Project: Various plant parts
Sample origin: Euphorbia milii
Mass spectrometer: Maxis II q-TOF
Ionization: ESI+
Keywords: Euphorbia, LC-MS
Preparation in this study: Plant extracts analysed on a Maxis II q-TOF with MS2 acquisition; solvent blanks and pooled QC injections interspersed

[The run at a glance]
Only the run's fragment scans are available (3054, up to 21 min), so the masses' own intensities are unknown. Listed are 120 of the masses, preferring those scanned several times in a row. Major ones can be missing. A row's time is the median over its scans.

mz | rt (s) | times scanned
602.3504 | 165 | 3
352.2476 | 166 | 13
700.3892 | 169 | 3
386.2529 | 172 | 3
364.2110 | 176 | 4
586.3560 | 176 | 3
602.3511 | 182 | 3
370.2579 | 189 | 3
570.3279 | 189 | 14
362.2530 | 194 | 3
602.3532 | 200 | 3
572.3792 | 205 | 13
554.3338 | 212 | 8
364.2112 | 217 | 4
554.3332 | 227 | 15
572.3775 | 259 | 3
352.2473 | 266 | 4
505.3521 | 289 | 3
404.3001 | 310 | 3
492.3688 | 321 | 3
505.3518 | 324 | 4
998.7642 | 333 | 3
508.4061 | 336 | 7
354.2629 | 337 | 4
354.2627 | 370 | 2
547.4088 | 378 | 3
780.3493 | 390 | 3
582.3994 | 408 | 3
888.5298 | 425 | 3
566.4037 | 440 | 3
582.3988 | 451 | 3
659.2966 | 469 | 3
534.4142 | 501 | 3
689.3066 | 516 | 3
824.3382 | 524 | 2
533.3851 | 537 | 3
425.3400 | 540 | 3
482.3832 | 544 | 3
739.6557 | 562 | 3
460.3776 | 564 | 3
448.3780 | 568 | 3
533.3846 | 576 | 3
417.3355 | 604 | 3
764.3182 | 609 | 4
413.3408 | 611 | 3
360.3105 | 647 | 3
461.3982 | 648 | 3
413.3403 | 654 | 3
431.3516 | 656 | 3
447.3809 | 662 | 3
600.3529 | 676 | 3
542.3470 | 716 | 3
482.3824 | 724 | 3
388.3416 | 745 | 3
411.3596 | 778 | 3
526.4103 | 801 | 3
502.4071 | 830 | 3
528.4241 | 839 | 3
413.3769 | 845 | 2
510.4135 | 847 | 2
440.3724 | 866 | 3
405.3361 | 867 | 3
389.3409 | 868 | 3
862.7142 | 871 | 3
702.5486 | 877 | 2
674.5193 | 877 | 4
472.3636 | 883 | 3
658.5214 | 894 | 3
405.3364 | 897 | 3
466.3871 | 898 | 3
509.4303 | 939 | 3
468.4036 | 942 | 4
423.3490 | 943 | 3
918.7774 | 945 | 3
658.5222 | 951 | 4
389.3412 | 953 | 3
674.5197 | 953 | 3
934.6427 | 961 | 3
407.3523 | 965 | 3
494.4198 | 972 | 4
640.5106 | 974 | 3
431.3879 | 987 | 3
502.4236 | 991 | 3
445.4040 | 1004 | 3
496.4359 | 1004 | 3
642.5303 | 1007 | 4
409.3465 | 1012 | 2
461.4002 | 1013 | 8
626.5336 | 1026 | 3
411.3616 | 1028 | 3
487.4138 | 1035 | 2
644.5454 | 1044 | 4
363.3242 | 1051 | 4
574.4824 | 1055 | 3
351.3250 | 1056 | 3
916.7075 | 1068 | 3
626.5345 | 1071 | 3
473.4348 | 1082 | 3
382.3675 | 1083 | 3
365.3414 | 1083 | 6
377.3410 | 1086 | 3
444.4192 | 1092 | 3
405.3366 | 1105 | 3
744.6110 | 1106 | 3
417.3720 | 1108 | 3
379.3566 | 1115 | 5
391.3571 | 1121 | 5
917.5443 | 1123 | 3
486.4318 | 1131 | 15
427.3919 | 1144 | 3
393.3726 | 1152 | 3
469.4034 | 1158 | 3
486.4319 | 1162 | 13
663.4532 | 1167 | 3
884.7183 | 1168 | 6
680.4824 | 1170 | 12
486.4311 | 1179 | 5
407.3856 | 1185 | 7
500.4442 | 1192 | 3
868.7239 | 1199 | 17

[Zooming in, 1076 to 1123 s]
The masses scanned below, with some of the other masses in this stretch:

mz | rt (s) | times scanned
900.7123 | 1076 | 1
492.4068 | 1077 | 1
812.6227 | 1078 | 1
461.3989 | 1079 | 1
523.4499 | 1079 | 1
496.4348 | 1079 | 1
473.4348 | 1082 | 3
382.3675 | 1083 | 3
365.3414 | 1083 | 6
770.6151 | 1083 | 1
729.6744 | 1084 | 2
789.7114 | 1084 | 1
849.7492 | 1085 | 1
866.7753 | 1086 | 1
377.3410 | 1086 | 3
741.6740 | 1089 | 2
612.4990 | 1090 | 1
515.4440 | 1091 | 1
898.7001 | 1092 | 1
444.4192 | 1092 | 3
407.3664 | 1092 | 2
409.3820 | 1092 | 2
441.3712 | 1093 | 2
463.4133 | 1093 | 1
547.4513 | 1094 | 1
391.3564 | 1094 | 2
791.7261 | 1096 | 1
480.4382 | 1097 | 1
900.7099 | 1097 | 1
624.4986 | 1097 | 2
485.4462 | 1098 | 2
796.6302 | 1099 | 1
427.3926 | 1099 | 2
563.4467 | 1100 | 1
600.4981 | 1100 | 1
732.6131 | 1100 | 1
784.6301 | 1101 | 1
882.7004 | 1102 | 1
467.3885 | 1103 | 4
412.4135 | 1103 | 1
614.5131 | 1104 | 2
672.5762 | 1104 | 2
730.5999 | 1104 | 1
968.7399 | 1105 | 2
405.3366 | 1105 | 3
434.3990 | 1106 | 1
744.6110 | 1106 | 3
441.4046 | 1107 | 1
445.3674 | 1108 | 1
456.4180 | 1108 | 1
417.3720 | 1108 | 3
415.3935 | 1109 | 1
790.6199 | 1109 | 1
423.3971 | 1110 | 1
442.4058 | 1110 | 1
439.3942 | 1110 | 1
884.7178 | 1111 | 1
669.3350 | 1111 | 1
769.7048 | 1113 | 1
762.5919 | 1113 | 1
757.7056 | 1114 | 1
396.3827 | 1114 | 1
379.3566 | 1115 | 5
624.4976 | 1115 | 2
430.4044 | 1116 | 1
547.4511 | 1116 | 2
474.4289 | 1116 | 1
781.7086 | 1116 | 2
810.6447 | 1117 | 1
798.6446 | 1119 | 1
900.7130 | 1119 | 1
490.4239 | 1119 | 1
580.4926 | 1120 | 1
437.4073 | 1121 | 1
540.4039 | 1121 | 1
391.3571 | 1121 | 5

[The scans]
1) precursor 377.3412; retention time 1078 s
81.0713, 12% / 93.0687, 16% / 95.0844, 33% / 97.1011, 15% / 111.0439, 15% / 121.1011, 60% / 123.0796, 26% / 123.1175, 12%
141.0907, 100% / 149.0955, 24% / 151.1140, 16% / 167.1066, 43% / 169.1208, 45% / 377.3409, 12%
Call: Ranked ion formulas (unconfirmed): C25H45O2+ 0.77. If C25H45O2+: assigned ions: 169.1208 C10H17O2+, 167.1066 C10H15O2+, 149.0955 C10H13O+, 141.0907 C8H13O2+, 123.1175 C9H15+, 123.0796 C8H11O+, 111.0439 C6H7O2+, 97.1011 C7H13+, 95.0844 C7H11+, 93.0687 C7H9+, 81.0713 C6H9+.

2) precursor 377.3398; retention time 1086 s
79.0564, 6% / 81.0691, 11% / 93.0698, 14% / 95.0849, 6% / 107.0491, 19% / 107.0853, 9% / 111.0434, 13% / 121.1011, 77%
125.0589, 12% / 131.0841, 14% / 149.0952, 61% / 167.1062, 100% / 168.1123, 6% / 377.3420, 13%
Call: Best ion formula, uncertain: C25H45O2+.
Peak formulas, by exact mass:
  377.3420 C25H45O2+ precursor
  167.1062 C10H15O2+
  149.0952 C10H13O+
  131.0841 C10H11+
  125.0589 C7H9O2+
  111.0434 C6H7O2+
  107.0853 C8H11+
  107.0491 C7H7O+
  95.0849 C7H11+
  93.0698 C7H9+
  81.0691 C6H9+

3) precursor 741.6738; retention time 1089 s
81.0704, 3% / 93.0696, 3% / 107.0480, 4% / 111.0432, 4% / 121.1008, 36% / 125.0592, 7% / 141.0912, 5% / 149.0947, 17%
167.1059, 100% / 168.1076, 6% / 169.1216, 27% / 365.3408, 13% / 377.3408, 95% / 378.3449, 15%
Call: Ranked ion formulas (unconfirmed): C49H89O4+ 0.29; C44H89N2O6+ 0.13.

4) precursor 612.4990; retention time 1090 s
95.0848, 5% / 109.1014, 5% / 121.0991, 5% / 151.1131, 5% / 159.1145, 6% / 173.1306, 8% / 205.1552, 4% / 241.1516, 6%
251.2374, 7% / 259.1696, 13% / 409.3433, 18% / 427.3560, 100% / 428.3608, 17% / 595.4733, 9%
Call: Best ion formula, uncertain: C39H66NO4+.
Peak formulas, by exact mass:
  595.4733 C39H63O4+
  427.3560 C29H47O2+
  409.3433 C29H45O+
  259.1696 C17H23O2+
  251.2374 C17H31O+
  173.1306 C13H17+
  151.1131 C10H15O+
  109.1014 C8H13+
  95.0848 C7H11+

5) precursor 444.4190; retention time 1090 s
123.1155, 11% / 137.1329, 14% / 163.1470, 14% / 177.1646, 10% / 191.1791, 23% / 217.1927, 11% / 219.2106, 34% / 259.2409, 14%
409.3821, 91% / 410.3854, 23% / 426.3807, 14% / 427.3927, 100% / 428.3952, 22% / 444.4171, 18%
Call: Composition C30H54NO+; not identified further. A better scan would help confirm this.
Structure candidates for C30H50O [M+NH4]+, most likely first:
  0.20 beta-amyrin, CC1(C)CCC2(C)CCC3(C)C(=CCC4C5(C)CCC(O)C(C)(C)C5CCC43C)C2C1
  0.04 CC(C)C1=C2CCC3(C)C(CCC4C5(C)CCC(O)C(C)(C)C5CCC43C)C2(C)CC1
  0.76 something else
Peak formulas, by exact mass:
  444.4171 C30H54NO+ precursor
  427.3927 C30H51O+
  409.3821 C30H49+
  259.2409 C19H31+
  219.2106 C16H27+
  217.1927 C16H25+
  191.1791 C14H23+
  177.1646 C13H21+
  163.1470 C12H19+
  137.1329 C10H17+
  123.1155 C9H15+

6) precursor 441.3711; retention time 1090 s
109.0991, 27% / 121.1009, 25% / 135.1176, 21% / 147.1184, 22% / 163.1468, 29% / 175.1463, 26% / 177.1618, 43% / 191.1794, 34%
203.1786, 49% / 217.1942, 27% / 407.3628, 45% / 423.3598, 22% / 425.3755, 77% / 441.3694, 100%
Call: Composition C30H49O2+; not identified further.
Peak formulas, by exact mass:
  441.3694 C30H49O2+ precursor
  423.3598 C30H47O+
  217.1942 C16H25+
  203.1786 C15H23+
  191.1794 C14H23+
  177.1618 C13H21+
  175.1463 C13H19+
  163.1468 C12H19+
  147.1184 C11H15+
  135.1176 C10H15+
  109.0991 C8H13+

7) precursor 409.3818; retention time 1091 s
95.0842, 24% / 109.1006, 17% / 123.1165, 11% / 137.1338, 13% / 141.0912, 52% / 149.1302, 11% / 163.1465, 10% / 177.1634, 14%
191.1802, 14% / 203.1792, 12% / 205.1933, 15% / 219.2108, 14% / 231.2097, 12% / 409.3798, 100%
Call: Composition C30H49+; not identified further.
Peak formulas, by exact mass:
  409.3798 C30H49+ precursor
  231.2097 C17H27+
  219.2108 C16H27+
  205.1933 C15H25+
  203.1792 C15H23+
  191.1802 C14H23+
  177.1634 C13H21+
  163.1465 C12H19+
  137.1338 C10H17+
  123.1165 C9H15+
  109.1006 C8H13+
  95.0842 C7H11+

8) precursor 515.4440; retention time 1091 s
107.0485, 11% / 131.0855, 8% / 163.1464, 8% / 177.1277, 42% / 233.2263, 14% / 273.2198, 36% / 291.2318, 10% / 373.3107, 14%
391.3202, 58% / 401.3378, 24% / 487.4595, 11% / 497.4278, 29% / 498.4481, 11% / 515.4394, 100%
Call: Best ion formula, uncertain: C34H59O3+.
Peak formulas, by exact mass:
  515.4394 C34H59O3+ precursor
  401.3378 C27H45O2+
  391.3202 C25H43O3+
  373.3107 C25H41O2+
  291.2318 C19H31O2+
  273.2198 C19H29O+
  233.2263 C17H29+
  177.1277 C12H17O+
  163.1464 C12H19+
  131.0855 C10H11+
  107.0485 C7H7O+

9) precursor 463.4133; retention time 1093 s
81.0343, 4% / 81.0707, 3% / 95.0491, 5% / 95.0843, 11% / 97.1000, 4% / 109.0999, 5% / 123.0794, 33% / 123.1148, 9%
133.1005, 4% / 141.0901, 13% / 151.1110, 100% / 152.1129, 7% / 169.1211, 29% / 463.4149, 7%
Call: Best ion formula, uncertain: C30H55O3+.
Peak formulas, by exact mass:
  463.4149 C30H55O3+ precursor
  169.1211 C10H17O2+
  151.1110 C10H15O+
  141.0901 C8H13O2+
  123.1148 C9H15+
  123.0794 C8H11O+
  109.0999 C8H13+
  97.1000 C7H13+
  95.0843 C7H11+
  95.0491 C6H7O+

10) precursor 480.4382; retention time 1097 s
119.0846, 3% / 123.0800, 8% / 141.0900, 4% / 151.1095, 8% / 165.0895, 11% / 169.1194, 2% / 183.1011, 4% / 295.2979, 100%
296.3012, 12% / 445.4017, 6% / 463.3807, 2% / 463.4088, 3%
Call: Ranked ion formulas (unconfirmed): C30H58NO3+ 0.86. If C30H58NO3+: fragments: 445.4017 C30H53O2+, 295.2979 C20H39O+, 165.0895 C10H13O2+, 151.1095 C10H15O+, 123.0800 C8H11O+.

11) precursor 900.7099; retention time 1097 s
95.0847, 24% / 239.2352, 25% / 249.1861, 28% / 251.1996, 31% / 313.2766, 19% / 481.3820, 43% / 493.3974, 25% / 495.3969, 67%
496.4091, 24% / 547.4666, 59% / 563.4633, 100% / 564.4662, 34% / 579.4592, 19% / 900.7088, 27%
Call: No annotation.

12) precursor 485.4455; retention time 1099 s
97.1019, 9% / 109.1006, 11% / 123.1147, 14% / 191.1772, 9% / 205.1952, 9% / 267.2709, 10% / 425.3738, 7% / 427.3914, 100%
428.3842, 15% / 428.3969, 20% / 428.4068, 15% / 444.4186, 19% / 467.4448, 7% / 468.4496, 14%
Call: Best ion formula, uncertain: C32H57N2O+. This ion alone may not settle the call.
Peak formulas, by exact mass:
  444.4186 C30H54NO+
  428.3842 C29H50NO+
  427.3914 C30H51O+
  425.3738 C30H49O+
  205.1952 C15H25+
  191.1772 C14H23+
  123.1147 C9H15+
  109.1006 C8H13+
  97.1019 C7H13+

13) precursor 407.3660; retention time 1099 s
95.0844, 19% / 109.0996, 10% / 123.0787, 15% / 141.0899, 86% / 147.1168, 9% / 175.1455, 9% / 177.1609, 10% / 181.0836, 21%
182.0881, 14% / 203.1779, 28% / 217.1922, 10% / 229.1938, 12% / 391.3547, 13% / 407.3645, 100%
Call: Composition C30H47+; not identified further. A better scan would help confirm this.

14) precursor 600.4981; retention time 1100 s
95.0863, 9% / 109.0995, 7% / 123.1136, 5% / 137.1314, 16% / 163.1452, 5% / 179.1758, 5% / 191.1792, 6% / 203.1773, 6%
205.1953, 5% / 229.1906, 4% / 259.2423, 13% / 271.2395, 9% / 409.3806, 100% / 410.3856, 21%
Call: Ion C38H66NO4+, likely [M+NH4]+ of C38H62O4; structure open. Class: Prenol lipids.
Peak formulas, by exact mass:
  409.3806 C30H49+
  271.2395 C20H31+
  259.2423 C19H31+
  205.1953 C15H25+
  203.1773 C15H23+
  191.1792 C14H23+
  137.1314 C10H17+
  109.0995 C8H13+
  95.0863 C7H11+

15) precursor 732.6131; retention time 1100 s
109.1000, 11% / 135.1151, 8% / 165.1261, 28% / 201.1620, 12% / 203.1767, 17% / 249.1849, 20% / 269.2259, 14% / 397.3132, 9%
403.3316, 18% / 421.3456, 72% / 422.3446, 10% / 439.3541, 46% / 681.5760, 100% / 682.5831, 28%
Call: Best ion formula, uncertain: C45H82NO6+.

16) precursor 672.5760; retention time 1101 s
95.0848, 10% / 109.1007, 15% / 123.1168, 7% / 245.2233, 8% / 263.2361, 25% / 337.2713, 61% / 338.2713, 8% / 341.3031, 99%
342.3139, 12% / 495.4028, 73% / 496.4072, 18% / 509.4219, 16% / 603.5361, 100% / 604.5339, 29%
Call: Composition C39H78NO7+; not identified further.
Peak formulas, by exact mass:
  604.5339 C38H70NO4+
  342.3139 C24H40N+
  341.3031 C21H41O3+
  338.2713 C20H36NO3+
  337.2713 C21H37O3+
  263.2361 C18H31O+
  245.2233 C18H29+
  123.1168 C9H15+
  109.1007 C8H13+
  95.0848 C7H11+

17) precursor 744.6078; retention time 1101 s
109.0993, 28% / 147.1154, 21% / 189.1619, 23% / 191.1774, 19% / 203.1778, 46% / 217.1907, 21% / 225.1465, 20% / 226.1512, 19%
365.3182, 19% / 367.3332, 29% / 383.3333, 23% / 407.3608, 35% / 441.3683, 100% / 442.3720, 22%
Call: Ion C46H82NO6+, likely [M+NH4]+ of C46H78O6; structure open.
Peak formulas, by exact mass:
  441.3683 C30H49O2+
  383.3333 C27H43O+
  367.3332 C27H43+
  365.3182 C27H41+
  225.1465 C13H21O3+
  203.1778 C15H23+
  191.1774 C14H23+
  189.1619 C14H21+
  147.1154 C11H15+
  109.0993 C8H13+

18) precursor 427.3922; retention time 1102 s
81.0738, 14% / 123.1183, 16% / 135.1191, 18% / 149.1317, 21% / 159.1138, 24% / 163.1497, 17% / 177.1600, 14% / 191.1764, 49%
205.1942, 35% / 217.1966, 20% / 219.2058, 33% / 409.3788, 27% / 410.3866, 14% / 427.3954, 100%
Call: Ion C30H51O+, likely [M+H]+ of C30H50O; structure open. Class: Prenol lipids.
Peak formulas, by exact mass:
  427.3954 C30H51O+ precursor
  409.3788 C30H49+
  217.1966 C16H25+
  205.1942 C15H25+
  163.1497 C12H19+
  123.1183 C9H15+

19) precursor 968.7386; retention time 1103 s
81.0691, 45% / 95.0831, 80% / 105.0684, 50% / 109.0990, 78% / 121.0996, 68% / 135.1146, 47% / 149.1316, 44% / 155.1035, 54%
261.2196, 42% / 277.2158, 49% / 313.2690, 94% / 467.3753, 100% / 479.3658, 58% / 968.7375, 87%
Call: Best ion formula, uncertain: C55H102NO12+. A better scan would help confirm this.
Peak formulas, by exact mass:
  968.7375 C55H102NO12+ precursor
  479.3658 C36H47+
  467.3753 C28H51O5+
  277.2158 C18H29O2+
  261.2196 C18H29O+
  135.1146 C10H15+
  105.0684 C8H9+
  81.0691 C6H9+

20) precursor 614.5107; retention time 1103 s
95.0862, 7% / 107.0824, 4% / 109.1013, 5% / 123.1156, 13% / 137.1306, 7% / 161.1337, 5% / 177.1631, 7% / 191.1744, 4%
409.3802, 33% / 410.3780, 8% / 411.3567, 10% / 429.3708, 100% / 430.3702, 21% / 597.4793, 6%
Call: Composition C39H68NO4+; not identified further.
Peak formulas, by exact mass:
  430.3702 C28H48NO2+
  429.3708 C29H49O2+
  411.3567 C29H47O+
  410.3780 C29H48N+
  409.3802 C30H49+
  177.1631 C13H21+
  137.1306 C10H17+
  123.1156 C9H15+
  109.1013 C8H13+
  95.0862 C7H11+

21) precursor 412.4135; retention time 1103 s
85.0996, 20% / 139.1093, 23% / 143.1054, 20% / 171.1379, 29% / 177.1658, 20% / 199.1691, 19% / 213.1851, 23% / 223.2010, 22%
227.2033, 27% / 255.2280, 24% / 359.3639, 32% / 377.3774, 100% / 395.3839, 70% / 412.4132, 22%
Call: Ion C26H54NO2+, likely [M+NH4]+ of C26H50O2; structure open. Class: Fatty Acyls.
Peak formulas, by exact mass:
  412.4132 C26H54NO2+ precursor
  395.3839 C26H51O2+
  377.3774 C26H49O+
  359.3639 C26H47+
  213.1851 C13H25O2+
  199.1691 C12H23O2+
  171.1379 C10H19O2+
  143.1054 C8H15O2+
  85.0996 C6H13+

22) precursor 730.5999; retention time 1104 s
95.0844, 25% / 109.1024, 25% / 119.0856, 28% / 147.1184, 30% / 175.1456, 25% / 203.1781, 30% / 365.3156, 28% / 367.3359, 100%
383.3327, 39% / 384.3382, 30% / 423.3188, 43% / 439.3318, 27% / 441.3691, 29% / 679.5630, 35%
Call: Best ion formula, uncertain: C45H80NO6+.
Peak formulas, by exact mass:
  441.3691 C30H49O2+
  383.3327 C27H43O+
  367.3359 C27H43+
  365.3156 C27H41+
  203.1781 C15H23+
  147.1184 C11H15+
  119.0856 C9H11+
  109.1024 C8H13+
  95.0844 C7H11+

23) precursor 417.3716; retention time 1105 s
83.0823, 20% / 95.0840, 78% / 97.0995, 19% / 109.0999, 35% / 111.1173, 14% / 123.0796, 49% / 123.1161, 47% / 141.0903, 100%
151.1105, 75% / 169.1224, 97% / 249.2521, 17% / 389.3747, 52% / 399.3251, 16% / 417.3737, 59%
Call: Appears at about the same time as scan 21, and the two masses fit one molecule, C26H50O2, as [M+NH4]+ there and [M+Na]+ here. Without that clue: Best ion formula, uncertain: C28H49O2+. A better scan would help confirm this.
Peak formulas, by exact mass:
  417.3737 C28H49O2+ precursor
  389.3747 C27H49O+
  169.1224 C10H17O2+
  151.1105 C10H15O+
  141.0903 C8H13O2+
  123.1161 C9H15+
  123.0796 C8H11O+
  111.1173 C8H15+
  109.0999 C8H13+
  97.0995 C7H13+
  95.0840 C7H11+

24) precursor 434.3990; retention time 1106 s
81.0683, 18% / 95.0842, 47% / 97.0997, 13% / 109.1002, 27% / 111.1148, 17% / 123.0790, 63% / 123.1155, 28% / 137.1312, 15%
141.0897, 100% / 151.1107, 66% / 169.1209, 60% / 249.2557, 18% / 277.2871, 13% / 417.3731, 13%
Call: Ion C28H52NO2+, likely [M+NH4]+ of C28H48O2; structure open.
Peak formulas, by exact mass:
  417.3731 C28H49O2+
  277.2871 C20H37+
  249.2557 C18H33+
  169.1209 C10H17O2+
  151.1107 C10H15O+
  141.0897 C8H13O2+
  137.1312 C10H17+
  123.1155 C9H15+
  123.0790 C8H11O+
  111.1148 C8H15+
  109.1002 C8H13+
  97.0997 C7H13+
  95.0842 C7H11+
  81.0683 C6H9+

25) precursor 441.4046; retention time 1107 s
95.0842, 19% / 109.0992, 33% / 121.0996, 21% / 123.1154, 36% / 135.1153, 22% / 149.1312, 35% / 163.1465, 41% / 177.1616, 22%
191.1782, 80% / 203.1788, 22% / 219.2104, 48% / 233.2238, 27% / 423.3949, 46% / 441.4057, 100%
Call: Ion C31H53O+, likely [M+H]+ of C31H52O; structure open. A better scan would help confirm this.
Peak formulas, by exact mass:
  441.4057 C31H53O+ precursor
  423.3949 C31H51+
  233.2238 C17H29+
  219.2104 C16H27+
  203.1788 C15H23+
  191.1782 C14H23+
  177.1616 C13H21+
  163.1465 C12H19+
  135.1153 C10H15+
  123.1154 C9H15+
  109.0992 C8H13+
  95.0842 C7H11+

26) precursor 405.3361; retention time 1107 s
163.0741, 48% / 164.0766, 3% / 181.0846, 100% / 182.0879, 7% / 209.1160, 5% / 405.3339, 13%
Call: Ranked ion formulas (unconfirmed): C26H45O3+ 0.84. If C26H45O3+: peaks explained: 209.1160 C12H17O3+, 181.0846 C10H13O3+, 163.0741 C10H11O2+.

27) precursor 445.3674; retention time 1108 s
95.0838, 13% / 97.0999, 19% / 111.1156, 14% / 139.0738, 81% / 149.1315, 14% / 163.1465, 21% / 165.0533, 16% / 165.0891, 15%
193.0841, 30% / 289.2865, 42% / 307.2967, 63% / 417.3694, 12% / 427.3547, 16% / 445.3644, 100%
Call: Ion C29H49O3+, likely [M+H]+ of C29H48O3; structure open.
Peak formulas, by exact mass:
  445.3644 C29H49O3+ precursor
  427.3547 C29H47O2+
  417.3694 C28H49O2+
  307.2967 C21H39O+
  289.2865 C21H37+
  193.0841 C11H13O3+
  165.0891 C10H13O2+
  165.0533 C9H9O3+
  163.1465 C12H19+
  139.0738 C8H11O2+
  111.1156 C8H15+
  97.0999 C7H13+
  95.0838 C7H11+

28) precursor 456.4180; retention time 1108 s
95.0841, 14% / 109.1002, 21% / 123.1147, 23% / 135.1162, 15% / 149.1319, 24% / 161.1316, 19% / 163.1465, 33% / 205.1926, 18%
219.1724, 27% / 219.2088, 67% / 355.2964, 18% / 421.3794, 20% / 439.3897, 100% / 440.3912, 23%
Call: Ion C31H54NO+, likely [M+NH4]+ of C31H50O; structure open.
Peak formulas, by exact mass:
  439.3897 C31H51O+
  421.3794 C31H49+
  355.2964 C25H39O+
  219.2088 C16H27+
  219.1724 C15H23O+
  205.1926 C15H25+
  163.1465 C12H19+
  135.1162 C10H15+
  123.1147 C9H15+
  109.1002 C8H13+
  95.0841 C7H11+

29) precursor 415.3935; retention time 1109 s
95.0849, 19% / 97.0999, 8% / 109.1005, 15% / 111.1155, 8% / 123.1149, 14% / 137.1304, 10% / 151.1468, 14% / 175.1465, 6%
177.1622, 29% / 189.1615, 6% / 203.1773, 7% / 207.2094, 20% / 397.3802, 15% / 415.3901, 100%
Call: Ion C29H51O+, likely [M+H]+ of C29H50O; structure open.
Peak formulas, by exact mass:
  415.3901 C29H51O+ precursor
  397.3802 C29H49+
  207.2094 C15H27+
  203.1773 C15H23+
  189.1615 C14H21+
  177.1622 C13H21+
  175.1465 C13H19+
  151.1468 C11H19+
  137.1304 C10H17+
  123.1149 C9H15+
  111.1155 C8H15+
  109.1005 C8H13+
  97.0999 C7H13+
  95.0849 C7H11+

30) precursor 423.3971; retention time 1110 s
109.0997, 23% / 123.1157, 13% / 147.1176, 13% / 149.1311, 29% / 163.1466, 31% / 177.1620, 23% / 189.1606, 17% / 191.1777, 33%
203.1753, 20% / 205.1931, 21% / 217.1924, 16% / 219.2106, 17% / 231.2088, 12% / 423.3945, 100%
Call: Appears at about the same time as scan 25, and together they fit one molecule, C31H52O, as [M+H]+ there and [M+H-H2O]+ here. The ion is then C31H51+.
Peak formulas, by exact mass:
  423.3945 C31H51+ precursor
  231.2088 C17H27+
  219.2106 C16H27+
  217.1924 C16H25+
  205.1931 C15H25+
  191.1777 C14H23+
  177.1620 C13H21+
  163.1466 C12H19+
  147.1176 C11H15+
  123.1157 C9H15+
  109.0997 C8H13+

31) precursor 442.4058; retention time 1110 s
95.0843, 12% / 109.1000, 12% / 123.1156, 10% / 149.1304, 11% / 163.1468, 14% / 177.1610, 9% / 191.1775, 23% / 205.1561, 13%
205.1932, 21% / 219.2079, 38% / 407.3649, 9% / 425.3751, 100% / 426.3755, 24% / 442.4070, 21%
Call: Ion C30H52NO+, likely [M+NH4]+ of C30H48O; structure open.
Peak formulas, by exact mass:
  442.4070 C30H52NO+ precursor
  425.3751 C30H49O+
  407.3649 C30H47+
  219.2079 C16H27+
  205.1932 C15H25+
  205.1561 C14H21O+
  191.1775 C14H23+
  163.1468 C12H19+
  123.1156 C9H15+
  109.1000 C8H13+
  95.0843 C7H11+

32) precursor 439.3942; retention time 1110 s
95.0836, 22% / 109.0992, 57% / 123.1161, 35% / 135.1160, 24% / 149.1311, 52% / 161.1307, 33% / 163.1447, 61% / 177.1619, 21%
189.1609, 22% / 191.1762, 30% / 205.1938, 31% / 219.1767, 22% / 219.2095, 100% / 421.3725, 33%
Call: Appears at about the same time as scan 28, and the two masses fit one molecule, C31H50O, as [M+NH4]+ there and [M+H]+ here. Going by this scan only: Ranked ion formulas (unconfirmed): C26H51N2O3+ 0.11.

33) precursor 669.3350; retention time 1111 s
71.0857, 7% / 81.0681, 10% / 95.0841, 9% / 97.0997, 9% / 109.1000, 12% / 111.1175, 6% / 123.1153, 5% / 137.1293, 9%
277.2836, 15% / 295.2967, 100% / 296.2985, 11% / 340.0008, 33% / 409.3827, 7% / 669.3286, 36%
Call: Fragments with one fitting formula: 111.1175 C8H15+, 97.0997 C7H13+, 71.0857 C5H11+.

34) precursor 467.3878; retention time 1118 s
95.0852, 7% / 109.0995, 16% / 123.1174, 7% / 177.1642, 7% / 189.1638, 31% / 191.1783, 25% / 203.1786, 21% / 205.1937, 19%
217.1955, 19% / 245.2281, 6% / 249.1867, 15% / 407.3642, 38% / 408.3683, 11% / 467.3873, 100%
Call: Composition C32H51O2+; not identified further. Class: Prenol lipids.
Peak formulas, by exact mass:
  467.3873 C32H51O2+ precursor
  407.3642 C30H47+
  249.1867 C16H25O2+
  245.2281 C18H29+
  217.1955 C16H25+
  205.1937 C15H25+
  203.1786 C15H23+
  191.1783 C14H23+
  189.1638 C14H21+
  177.1642 C13H21+
  123.1174 C9H15+
  109.0995 C8H13+
  95.0852 C7H11+

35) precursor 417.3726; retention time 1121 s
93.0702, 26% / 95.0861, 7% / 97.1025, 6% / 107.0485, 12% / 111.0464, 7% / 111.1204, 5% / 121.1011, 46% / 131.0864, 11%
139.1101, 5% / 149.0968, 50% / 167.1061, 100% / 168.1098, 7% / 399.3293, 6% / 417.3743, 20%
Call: This mass peaks at the same time as that of scan 21, and together they fit one molecule, C26H50O2, as [M+NH4]+ there and [M+Na]+ here. Going by this scan only: Best ion formula, uncertain: C28H49O2+.
Peak formulas, by exact mass:
  417.3743 C28H49O2+ precursor
  167.1061 C10H15O2+
  149.0968 C10H13O+
  139.1101 C9H15O+
  131.0864 C10H11+
  107.0485 C7H7O+
  97.1025 C7H13+
  95.0861 C7H11+
  93.0702 C7H9+

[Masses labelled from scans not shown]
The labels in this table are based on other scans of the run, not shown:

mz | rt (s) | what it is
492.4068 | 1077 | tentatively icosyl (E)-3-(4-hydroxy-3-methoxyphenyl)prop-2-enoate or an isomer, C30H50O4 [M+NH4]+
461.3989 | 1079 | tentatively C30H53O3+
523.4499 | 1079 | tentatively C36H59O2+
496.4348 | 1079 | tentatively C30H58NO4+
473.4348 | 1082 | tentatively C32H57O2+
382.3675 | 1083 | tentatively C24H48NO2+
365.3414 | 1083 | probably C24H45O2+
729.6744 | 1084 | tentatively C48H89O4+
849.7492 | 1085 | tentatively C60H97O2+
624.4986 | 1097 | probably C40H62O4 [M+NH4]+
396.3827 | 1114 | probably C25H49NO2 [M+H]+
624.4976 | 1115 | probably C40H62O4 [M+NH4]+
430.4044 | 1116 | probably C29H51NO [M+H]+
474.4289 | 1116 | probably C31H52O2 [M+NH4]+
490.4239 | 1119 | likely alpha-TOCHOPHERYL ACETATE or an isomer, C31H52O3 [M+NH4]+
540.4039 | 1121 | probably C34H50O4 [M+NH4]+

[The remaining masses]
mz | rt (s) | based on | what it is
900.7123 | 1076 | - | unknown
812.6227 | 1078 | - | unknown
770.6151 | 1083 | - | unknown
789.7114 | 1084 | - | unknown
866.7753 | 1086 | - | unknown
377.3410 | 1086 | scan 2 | tentatively C25H45O2+
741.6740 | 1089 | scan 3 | unknown
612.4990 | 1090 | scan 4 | tentatively C39H66NO4+
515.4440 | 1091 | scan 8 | tentatively C34H59O3+
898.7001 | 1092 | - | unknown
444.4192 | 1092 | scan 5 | probably C30H54NO+
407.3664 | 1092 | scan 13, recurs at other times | probably C30H47+ (perhaps background, or a peak's tail)
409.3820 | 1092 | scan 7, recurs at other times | C30H49+ (perhaps background, or a peak's tail)
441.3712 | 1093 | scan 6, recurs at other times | C30H49O2+ (perhaps background, or a peak's tail)
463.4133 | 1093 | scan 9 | tentatively C30H55O3+
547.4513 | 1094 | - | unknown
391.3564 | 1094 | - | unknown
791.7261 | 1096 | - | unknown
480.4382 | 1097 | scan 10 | unknown
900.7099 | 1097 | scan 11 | unknown
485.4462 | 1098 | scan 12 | tentatively C32H57N2O+
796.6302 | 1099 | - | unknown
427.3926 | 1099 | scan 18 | probably C30H50O [M+H]+
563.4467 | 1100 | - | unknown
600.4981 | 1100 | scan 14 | probably C38H62O4 [M+NH4]+
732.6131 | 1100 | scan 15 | tentatively C45H82NO6+
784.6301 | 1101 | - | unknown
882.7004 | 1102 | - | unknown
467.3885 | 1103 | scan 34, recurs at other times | C32H51O2+ (perhaps background, or a peak's tail)
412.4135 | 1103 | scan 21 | probably C26H50O2 [M+NH4]+
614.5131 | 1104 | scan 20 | C39H68NO4+
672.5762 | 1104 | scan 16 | C39H78NO7+
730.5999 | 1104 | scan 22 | tentatively C45H80NO6+
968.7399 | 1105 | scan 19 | tentatively C55H102NO12+
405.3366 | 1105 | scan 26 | unknown
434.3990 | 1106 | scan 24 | probably C28H48O2 [M+NH4]+
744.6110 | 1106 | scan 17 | probably C46H78O6 [M+NH4]+
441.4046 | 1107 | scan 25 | probably C31H52O [M+H]+
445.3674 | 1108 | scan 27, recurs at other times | probably C29H48O3 [M+H]+ (perhaps background, or a peak's tail)
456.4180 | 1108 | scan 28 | probably C31H50O [M+NH4]+
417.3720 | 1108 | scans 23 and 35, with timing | tentatively C28H49O2+, though it may just be [M+Na]+ of the molecule that gives 412.4135 (C26H50O2)
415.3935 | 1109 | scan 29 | probably C29H50O [M+H]+
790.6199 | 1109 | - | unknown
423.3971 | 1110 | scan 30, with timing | probably [M+H-H2O]+ of the molecule that gives 441.4046 (C31H52O)
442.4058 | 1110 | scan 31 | probably C30H48O [M+NH4]+
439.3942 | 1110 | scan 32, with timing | probably [M+H]+ of the molecule that gives 456.4180 (C31H50O)
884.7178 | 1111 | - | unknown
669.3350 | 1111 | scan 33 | unknown
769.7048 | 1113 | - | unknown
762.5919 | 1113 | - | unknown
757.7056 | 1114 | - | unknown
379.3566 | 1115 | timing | probably [M+H-NH3]+ of the molecule that gives 396.3827 (C25H49NO2)
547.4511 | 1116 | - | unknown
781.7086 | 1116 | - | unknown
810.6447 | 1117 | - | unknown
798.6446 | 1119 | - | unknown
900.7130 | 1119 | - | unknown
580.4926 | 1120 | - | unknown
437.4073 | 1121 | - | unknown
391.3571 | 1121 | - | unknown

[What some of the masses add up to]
- At 1107 s, 2 masses probably come from one molecule, C31H52O: 441.4046 [M+H]+ and 423.3971 [M+H-H2O]+.
- At 1108 s, 2 masses probably come from one molecule, C31H50O: 456.4180 [M+NH4]+ and 439.3942 [M+H]+.
- At 1114 s, 2 masses probably come from one molecule, C25H49NO2: 396.3827 [M+H]+ and 379.3566 [M+H-NH3]+.